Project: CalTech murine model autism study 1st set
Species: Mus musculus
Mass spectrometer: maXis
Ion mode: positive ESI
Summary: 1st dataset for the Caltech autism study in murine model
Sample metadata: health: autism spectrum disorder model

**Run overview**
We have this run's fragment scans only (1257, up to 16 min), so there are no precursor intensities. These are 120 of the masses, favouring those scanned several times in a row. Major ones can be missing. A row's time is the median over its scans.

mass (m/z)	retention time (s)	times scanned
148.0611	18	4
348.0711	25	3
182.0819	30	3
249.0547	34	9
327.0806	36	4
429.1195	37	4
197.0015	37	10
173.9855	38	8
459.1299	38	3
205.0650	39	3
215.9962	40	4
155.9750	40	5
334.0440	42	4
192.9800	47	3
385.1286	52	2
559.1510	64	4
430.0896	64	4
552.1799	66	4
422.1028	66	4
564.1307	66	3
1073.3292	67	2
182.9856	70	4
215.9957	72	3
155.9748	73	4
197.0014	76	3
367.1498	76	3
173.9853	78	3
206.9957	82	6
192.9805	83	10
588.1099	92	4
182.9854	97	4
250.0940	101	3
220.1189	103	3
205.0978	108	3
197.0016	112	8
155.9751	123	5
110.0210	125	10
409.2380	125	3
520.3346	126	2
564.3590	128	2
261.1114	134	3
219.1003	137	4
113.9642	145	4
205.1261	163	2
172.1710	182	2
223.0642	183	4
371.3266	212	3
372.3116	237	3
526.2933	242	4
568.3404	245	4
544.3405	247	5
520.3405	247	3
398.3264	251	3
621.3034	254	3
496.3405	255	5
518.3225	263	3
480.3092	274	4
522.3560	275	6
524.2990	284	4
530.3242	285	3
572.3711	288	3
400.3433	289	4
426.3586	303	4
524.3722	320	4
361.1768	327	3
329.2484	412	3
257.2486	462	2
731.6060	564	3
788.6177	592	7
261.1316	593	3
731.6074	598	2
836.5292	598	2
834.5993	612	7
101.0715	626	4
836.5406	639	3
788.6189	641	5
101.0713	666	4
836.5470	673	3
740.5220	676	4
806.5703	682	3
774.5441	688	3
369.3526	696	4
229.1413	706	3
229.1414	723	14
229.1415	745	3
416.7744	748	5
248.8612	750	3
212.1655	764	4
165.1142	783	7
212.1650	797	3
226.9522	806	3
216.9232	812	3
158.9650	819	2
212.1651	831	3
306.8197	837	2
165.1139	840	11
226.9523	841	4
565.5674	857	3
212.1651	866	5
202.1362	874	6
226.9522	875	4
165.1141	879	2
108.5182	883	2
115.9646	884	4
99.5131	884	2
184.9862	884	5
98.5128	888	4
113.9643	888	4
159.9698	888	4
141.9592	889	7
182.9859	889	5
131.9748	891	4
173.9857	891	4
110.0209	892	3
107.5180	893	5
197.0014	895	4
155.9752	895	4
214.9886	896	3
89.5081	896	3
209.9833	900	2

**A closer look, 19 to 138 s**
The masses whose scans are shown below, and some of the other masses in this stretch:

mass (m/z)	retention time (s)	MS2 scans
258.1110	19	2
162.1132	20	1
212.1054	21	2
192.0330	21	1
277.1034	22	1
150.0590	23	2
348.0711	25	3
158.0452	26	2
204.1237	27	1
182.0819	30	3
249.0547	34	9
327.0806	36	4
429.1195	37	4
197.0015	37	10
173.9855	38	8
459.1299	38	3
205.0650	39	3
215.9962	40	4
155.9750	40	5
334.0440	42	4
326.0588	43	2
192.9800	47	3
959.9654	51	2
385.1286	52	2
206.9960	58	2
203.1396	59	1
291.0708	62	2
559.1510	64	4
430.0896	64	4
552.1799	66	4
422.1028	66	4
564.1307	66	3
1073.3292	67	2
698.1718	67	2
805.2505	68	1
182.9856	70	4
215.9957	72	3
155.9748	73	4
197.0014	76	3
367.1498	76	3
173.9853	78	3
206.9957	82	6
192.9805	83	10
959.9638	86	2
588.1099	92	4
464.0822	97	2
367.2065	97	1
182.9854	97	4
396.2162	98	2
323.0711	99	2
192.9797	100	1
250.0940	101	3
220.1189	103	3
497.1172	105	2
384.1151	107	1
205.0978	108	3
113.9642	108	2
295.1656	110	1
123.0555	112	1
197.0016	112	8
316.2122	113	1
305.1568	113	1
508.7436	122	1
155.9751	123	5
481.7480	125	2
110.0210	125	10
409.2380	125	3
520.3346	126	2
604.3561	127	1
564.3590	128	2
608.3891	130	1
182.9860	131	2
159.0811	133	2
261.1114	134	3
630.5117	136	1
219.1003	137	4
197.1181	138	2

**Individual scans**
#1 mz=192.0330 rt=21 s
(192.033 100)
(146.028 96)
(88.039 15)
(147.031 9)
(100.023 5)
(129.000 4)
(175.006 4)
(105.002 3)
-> C6H10NO4S+; most likely C6H9NO4S as [M+H]+. No structure assigned.

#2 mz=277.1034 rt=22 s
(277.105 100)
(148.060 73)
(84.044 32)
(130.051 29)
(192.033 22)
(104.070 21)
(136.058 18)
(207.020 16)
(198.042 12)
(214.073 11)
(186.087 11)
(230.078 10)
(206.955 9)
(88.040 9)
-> Losses from the precursor: C5H7NO3 to 148.060. Low-mass fragments fit 104.070 C4H10NO2+, 84.044 C4H6NO+.

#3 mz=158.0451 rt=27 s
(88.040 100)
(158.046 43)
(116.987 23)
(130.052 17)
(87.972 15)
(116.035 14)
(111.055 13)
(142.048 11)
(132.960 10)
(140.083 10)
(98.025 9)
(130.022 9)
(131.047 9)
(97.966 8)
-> Ion formula probably C6H8NO4+.

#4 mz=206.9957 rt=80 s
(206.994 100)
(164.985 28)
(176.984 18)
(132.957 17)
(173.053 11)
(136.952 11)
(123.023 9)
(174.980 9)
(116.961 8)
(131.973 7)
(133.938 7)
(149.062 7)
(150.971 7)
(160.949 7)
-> Losses from the precursor: CH2O to 176.984, C2H2O to 164.985.

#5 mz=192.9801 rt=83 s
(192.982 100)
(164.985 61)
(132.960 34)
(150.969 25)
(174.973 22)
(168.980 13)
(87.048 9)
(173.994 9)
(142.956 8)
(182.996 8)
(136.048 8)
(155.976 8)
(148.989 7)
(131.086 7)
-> Losses from the precursor: CO to 164.985, C2H2O to 150.969, CO2 to 148.989, C2H4O2 to 132.960. Candidate ion formulas, none certain: C5H5O6S+ 0.24.

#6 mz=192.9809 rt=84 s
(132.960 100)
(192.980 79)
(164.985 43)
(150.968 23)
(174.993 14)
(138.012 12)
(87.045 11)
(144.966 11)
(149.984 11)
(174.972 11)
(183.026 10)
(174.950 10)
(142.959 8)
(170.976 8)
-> Ion formula probably C7H7Cl2O2+. Possibly formed in the source.

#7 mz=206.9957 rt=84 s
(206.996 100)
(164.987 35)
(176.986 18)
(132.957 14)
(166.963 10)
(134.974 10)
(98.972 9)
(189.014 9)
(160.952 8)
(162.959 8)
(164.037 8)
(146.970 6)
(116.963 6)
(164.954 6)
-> Losses from the precursor: CH2O to 176.986.

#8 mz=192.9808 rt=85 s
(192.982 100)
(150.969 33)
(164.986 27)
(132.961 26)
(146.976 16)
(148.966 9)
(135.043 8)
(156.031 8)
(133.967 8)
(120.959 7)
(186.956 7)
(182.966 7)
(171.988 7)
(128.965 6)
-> Losses from the precursor: CO to 164.986, C2H2O to 150.969, CH2O2 to 146.976, C2H4O2 to 132.961. Candidate ion formulas, none certain: C7H7Cl2O2+ 0.32.

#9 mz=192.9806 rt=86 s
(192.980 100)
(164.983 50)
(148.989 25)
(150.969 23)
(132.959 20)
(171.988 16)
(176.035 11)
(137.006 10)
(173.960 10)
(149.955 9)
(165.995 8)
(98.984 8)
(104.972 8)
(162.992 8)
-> Ion formula probably C7H7Cl2O2+. Possibly formed in the source.

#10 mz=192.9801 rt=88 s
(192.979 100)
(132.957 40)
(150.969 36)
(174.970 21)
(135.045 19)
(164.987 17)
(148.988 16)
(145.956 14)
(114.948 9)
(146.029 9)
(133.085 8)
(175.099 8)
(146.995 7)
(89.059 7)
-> Ion formula probably C7H7Cl2O2+. Possibly formed in the source.

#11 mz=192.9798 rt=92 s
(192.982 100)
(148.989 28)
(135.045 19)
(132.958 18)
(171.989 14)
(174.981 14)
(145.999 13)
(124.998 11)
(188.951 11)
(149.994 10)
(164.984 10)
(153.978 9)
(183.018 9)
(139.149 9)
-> Losses from the precursor: CO to 164.984, CO2 to 148.989, C2H4O2 to 132.958.

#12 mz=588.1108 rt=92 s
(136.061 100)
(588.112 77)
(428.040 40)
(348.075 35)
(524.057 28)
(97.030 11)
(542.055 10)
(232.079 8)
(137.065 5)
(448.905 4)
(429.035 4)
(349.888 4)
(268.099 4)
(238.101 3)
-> [M+H]+ of C17H27N5O14P2; a weak lead is CCOC1OC(COP(=O)(O)OP(=O)(O)OCC2OC(n3cnc4c(N)ncnc43)C(O)C2O)C(O)C1O or something close to it.
Assigned peaks: 588.112 = C17H28N5O14P2+ precursor | 542.055 = C16H22N3O14P2+ loss of CH6N2 | 524.057 = C15H20N5O12P2+ | 136.061 = C5H6N5+

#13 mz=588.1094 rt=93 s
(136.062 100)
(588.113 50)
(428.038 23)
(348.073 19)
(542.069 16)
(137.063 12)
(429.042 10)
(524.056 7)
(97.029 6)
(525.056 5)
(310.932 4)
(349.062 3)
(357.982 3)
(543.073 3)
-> Likely CCOC1OC(COP(=O)(O)OP(=O)(O)OCC2OC(n3cnc4c(N)ncnc43)C(O)C2O)C(O)C1O or a close isomer (C17H27N5O14P2, [M+H]+). Class: Purine nucleotides.
Assigned peaks: 588.113 = C17H28N5O14P2+ precursor | 542.069 = C15H22N5O13P2+ loss of C2H6O | 524.056 = C15H20N5O12P2+ | 97.029 = C5H5O2+

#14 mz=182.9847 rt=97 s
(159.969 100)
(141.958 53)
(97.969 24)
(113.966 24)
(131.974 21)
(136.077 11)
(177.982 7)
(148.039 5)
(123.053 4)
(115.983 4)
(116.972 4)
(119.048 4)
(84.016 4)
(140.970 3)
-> Likely inorganic or metal-containing ion.

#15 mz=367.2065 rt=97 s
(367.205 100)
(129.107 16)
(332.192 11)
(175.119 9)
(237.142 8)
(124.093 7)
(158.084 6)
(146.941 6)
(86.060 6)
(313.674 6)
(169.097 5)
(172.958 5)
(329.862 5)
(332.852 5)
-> Low-mass fragments fit 86.060 C4H8NO+.

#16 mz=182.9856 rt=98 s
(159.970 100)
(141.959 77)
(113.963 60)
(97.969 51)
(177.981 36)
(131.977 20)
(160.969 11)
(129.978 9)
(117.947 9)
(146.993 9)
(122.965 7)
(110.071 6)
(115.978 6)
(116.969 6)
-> Likely inorganic or metal-containing ion.

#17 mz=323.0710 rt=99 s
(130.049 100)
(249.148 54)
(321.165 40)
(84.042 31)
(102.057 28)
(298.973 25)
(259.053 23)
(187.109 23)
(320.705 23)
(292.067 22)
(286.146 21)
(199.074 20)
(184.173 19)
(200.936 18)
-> Losses from the precursor: CH2O2 + H2O to 259.053. Low-mass fragments fit 130.049 C5H8NO3+.

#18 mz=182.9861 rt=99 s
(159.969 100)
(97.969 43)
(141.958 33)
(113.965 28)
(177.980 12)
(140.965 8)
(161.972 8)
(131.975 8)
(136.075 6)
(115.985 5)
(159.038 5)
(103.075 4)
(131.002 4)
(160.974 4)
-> Likely inorganic or metal-containing ion.

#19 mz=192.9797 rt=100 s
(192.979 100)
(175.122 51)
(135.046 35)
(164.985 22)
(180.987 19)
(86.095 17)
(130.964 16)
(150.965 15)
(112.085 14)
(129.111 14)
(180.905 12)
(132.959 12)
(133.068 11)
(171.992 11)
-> Losses from the precursor: CO to 164.985, C2H4O2 to 132.959.

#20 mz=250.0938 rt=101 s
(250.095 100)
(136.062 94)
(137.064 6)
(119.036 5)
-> No confident match or formula.

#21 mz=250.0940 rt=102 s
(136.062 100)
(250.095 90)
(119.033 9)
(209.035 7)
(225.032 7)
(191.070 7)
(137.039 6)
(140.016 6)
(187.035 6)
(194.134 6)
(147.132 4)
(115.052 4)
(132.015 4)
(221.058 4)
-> C10H12N5O3+; most likely C10H11N5O3 as [M+H]+. No structure assigned. This scan alone may not settle the call.
Possible structures for C10H11N5O3 [M+H]+ (probability): Nc1ncnc2c1ncn2C1OC(CO)C=C1O, p=0.08 | Nc1ncnc2c1ncn2C1C=C(O)C(CO)O1 (in silico), p=0.05 | Nc1ncnc2c1ncn2C1OC(CO)C2OC21, p=0.03 | not listed, p=0.84
Assigned peaks: 250.095 = C10H12N5O3+ precursor | 136.062 = C5H6N5+ loss of C5H6O3

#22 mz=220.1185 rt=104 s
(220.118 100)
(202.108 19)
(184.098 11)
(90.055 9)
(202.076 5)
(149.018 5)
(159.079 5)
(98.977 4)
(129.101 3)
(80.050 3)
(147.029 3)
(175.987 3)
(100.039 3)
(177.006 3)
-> C9H18NO5+; most likely C9H17NO5 as [M+H]+. No structure assigned.

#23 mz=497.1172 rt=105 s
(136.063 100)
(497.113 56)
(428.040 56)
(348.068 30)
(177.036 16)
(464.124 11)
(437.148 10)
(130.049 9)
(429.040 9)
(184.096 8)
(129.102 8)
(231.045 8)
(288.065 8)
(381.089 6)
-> C18H22N6O9P+; most likely C18H21N6O9P as [M+H]+. No structure assigned. Class: Purine nucleotides.
Possible structures for C18H21N6O9P [M+H]+ (probability): 2-Amino-3-hydroxy-4-methylbenzoyl-AMP, Cc1ccc(C(=O)OP(=O)(O)OCC2OC(n3cnc4c(N)ncnc43)C(O)C2O)c(N)c1O, p=0.43 | Cc1ncc(COP(=O)(O)OC2C(CO)OC(n3cnc4c(N)ncnc43)C2O)c(C=O)c1O, p=0.06 | not listed, p=0.51
Assigned peaks: 497.113 = C18H22N6O9P+ precursor | 130.049 = C5H8NO3+ | 129.102 = C6H13N2O+

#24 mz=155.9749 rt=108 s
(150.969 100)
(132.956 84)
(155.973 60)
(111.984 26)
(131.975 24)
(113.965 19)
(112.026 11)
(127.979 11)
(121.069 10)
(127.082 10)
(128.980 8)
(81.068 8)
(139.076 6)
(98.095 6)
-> Likely inorganic or metal-containing ion.

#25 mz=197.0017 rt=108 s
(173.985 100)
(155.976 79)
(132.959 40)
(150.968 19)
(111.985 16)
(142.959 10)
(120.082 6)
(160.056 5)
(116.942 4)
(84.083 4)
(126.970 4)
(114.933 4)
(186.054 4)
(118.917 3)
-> Likely inorganic or metal-containing ion.

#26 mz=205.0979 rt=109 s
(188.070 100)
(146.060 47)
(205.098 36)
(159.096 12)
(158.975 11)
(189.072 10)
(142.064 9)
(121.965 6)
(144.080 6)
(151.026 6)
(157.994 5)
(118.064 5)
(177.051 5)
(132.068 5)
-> Likely Tryptophan, NC(Cc1c[nH]c2ccccc12)C(=O)O (C11H12N2O2, [M+H]+). This scan alone may not settle the call.
Possible structures for C11H12N2O2 [M+H]+ (probability): Tryptophan, NC(Cc1c[nH]c2ccccc12)C(=O)O, p=0.72 | not listed, p=0.28
Assigned peaks: 205.098 = C11H13N2O2+ precursor | 188.070 = C11H10NO2+ loss of NH3 | 146.060 = C9H8NO+ loss of C2H5NO | 144.080 = C10H10N+ loss of CH3NO2 | 142.064 = C10H8N+ loss of CH5NO2 | 118.064 = C8H8N+ loss of C3H5NO2

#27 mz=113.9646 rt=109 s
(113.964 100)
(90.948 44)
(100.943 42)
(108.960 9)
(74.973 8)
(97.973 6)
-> Reads as iron adduct ion (FeC2H4NO+).

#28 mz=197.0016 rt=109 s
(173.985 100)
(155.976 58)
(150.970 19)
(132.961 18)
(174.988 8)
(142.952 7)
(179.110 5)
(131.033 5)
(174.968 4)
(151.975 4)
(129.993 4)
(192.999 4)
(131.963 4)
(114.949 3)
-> Likely inorganic or metal-containing ion.

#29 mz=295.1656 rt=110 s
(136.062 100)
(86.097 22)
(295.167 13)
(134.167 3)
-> Low-mass fragments fit 86.097 C5H12N+. Candidate ion formulas, none certain: C15H23N2O4+ 0.12.

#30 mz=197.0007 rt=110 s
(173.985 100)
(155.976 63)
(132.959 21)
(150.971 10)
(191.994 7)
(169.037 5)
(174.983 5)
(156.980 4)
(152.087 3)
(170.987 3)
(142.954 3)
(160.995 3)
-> Likely inorganic or metal-containing ion.

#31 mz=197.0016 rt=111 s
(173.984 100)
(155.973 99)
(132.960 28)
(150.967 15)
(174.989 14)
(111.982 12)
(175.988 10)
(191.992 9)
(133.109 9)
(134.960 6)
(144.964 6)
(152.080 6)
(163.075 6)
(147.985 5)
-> Likely inorganic or metal-containing ion.

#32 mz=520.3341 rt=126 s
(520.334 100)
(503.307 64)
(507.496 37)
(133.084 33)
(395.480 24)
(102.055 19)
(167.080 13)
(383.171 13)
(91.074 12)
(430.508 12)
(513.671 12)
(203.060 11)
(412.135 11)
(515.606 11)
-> Ion formula probably C22H50NO12+. This scan alone may not settle the call.

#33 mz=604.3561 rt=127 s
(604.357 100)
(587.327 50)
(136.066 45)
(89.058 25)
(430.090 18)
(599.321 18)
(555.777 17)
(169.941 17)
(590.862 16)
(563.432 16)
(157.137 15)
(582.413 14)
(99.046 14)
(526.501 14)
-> Losses from the precursor: NH3 to 587.327.

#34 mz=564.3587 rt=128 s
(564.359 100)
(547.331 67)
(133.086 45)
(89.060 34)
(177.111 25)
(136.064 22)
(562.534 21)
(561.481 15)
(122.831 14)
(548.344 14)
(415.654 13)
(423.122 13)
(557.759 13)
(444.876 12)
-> Likely dodecaethylene glycol, OCCOCCOCCOCCOCCOCCOCCOCCOCCOCCOCCOCCO (C24H50O13, [M+NH4]+).

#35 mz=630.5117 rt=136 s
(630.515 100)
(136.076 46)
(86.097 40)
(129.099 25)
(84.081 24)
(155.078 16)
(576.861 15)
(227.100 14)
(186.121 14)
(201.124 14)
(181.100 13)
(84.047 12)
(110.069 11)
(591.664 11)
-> Low-mass fragments fit 84.081 C5H10N+.

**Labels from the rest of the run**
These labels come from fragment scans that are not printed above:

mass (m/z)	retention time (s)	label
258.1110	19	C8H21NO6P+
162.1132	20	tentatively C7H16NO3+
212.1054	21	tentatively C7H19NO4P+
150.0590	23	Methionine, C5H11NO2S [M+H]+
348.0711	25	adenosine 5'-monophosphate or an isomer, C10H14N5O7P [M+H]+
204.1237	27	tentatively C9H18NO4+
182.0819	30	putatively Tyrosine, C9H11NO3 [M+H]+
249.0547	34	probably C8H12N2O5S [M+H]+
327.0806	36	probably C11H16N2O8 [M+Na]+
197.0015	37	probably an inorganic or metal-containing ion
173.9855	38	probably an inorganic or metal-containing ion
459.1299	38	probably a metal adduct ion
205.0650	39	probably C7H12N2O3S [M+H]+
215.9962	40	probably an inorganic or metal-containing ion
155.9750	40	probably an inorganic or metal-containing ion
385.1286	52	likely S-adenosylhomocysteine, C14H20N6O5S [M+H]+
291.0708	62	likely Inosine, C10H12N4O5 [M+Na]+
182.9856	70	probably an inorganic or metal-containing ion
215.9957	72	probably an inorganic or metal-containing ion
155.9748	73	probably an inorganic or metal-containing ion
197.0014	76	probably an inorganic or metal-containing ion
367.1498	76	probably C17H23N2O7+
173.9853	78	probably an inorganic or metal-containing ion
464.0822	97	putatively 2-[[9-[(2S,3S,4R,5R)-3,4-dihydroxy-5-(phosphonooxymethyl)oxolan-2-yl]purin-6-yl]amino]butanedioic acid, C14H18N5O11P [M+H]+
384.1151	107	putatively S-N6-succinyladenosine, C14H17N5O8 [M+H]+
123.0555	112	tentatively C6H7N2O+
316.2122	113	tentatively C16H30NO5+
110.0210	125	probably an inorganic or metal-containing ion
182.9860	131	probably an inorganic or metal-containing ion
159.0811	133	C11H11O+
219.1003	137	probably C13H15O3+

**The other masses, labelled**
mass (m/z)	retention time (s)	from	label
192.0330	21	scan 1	probably C6H9NO4S [M+H]+
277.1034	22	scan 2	unlabelled
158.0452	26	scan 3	tentatively C6H8NO4+
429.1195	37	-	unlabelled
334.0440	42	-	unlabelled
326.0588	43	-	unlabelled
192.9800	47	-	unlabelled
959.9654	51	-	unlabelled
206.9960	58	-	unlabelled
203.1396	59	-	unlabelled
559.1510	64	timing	probably [2M+Na]+ of the molecule that gives 291.0708 (likely Inosine)
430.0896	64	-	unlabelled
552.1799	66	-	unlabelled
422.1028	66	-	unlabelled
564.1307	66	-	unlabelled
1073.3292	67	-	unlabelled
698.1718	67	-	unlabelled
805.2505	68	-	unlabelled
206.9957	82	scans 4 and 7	unlabelled
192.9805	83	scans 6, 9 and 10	tentatively C7H7Cl2O2+
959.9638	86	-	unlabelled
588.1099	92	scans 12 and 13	likely CCOC1OC(COP(=O)(O)OP(=O)(O)OCC2OC(n3cnc4c(N)ncnc43)C(O)C2O)C(O)C1O or an isomer, C17H27N5O14P2 [M+H]+
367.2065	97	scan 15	unlabelled
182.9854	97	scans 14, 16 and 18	probably an inorganic or metal-containing ion
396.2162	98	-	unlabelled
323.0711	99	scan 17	unlabelled
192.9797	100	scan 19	unlabelled
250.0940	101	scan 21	probably C10H11N5O3 [M+H]+
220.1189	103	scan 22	probably C9H17NO5 [M+H]+
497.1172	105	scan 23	probably C18H21N6O9P [M+H]+
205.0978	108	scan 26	likely Tryptophan, C11H12N2O2 [M+H]+
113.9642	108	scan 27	probably an iron adduct ion
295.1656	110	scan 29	unlabelled
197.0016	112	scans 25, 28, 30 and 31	probably an inorganic or metal-containing ion
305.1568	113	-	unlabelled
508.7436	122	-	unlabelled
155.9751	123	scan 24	probably an inorganic or metal-containing ion
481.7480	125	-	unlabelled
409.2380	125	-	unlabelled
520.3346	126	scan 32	tentatively C22H50NO12+, in a PEG-type series, so probably a contaminant
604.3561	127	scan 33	unlabelled
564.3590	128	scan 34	likely dodecaethylene glycol, C24H50O13 [M+NH4]+, usually a lab contaminant
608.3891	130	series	likely a PEG-type polymer or detergent, one of a series 44.026 Da apart in neutral mass
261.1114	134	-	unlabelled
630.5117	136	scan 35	unlabelled
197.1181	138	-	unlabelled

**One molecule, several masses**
- At 62 s, 2 masses probably come from one molecule, likely Inosine (C10H12N4O5): 291.0708 [M+Na]+ and 559.1510 [2M+Na]+.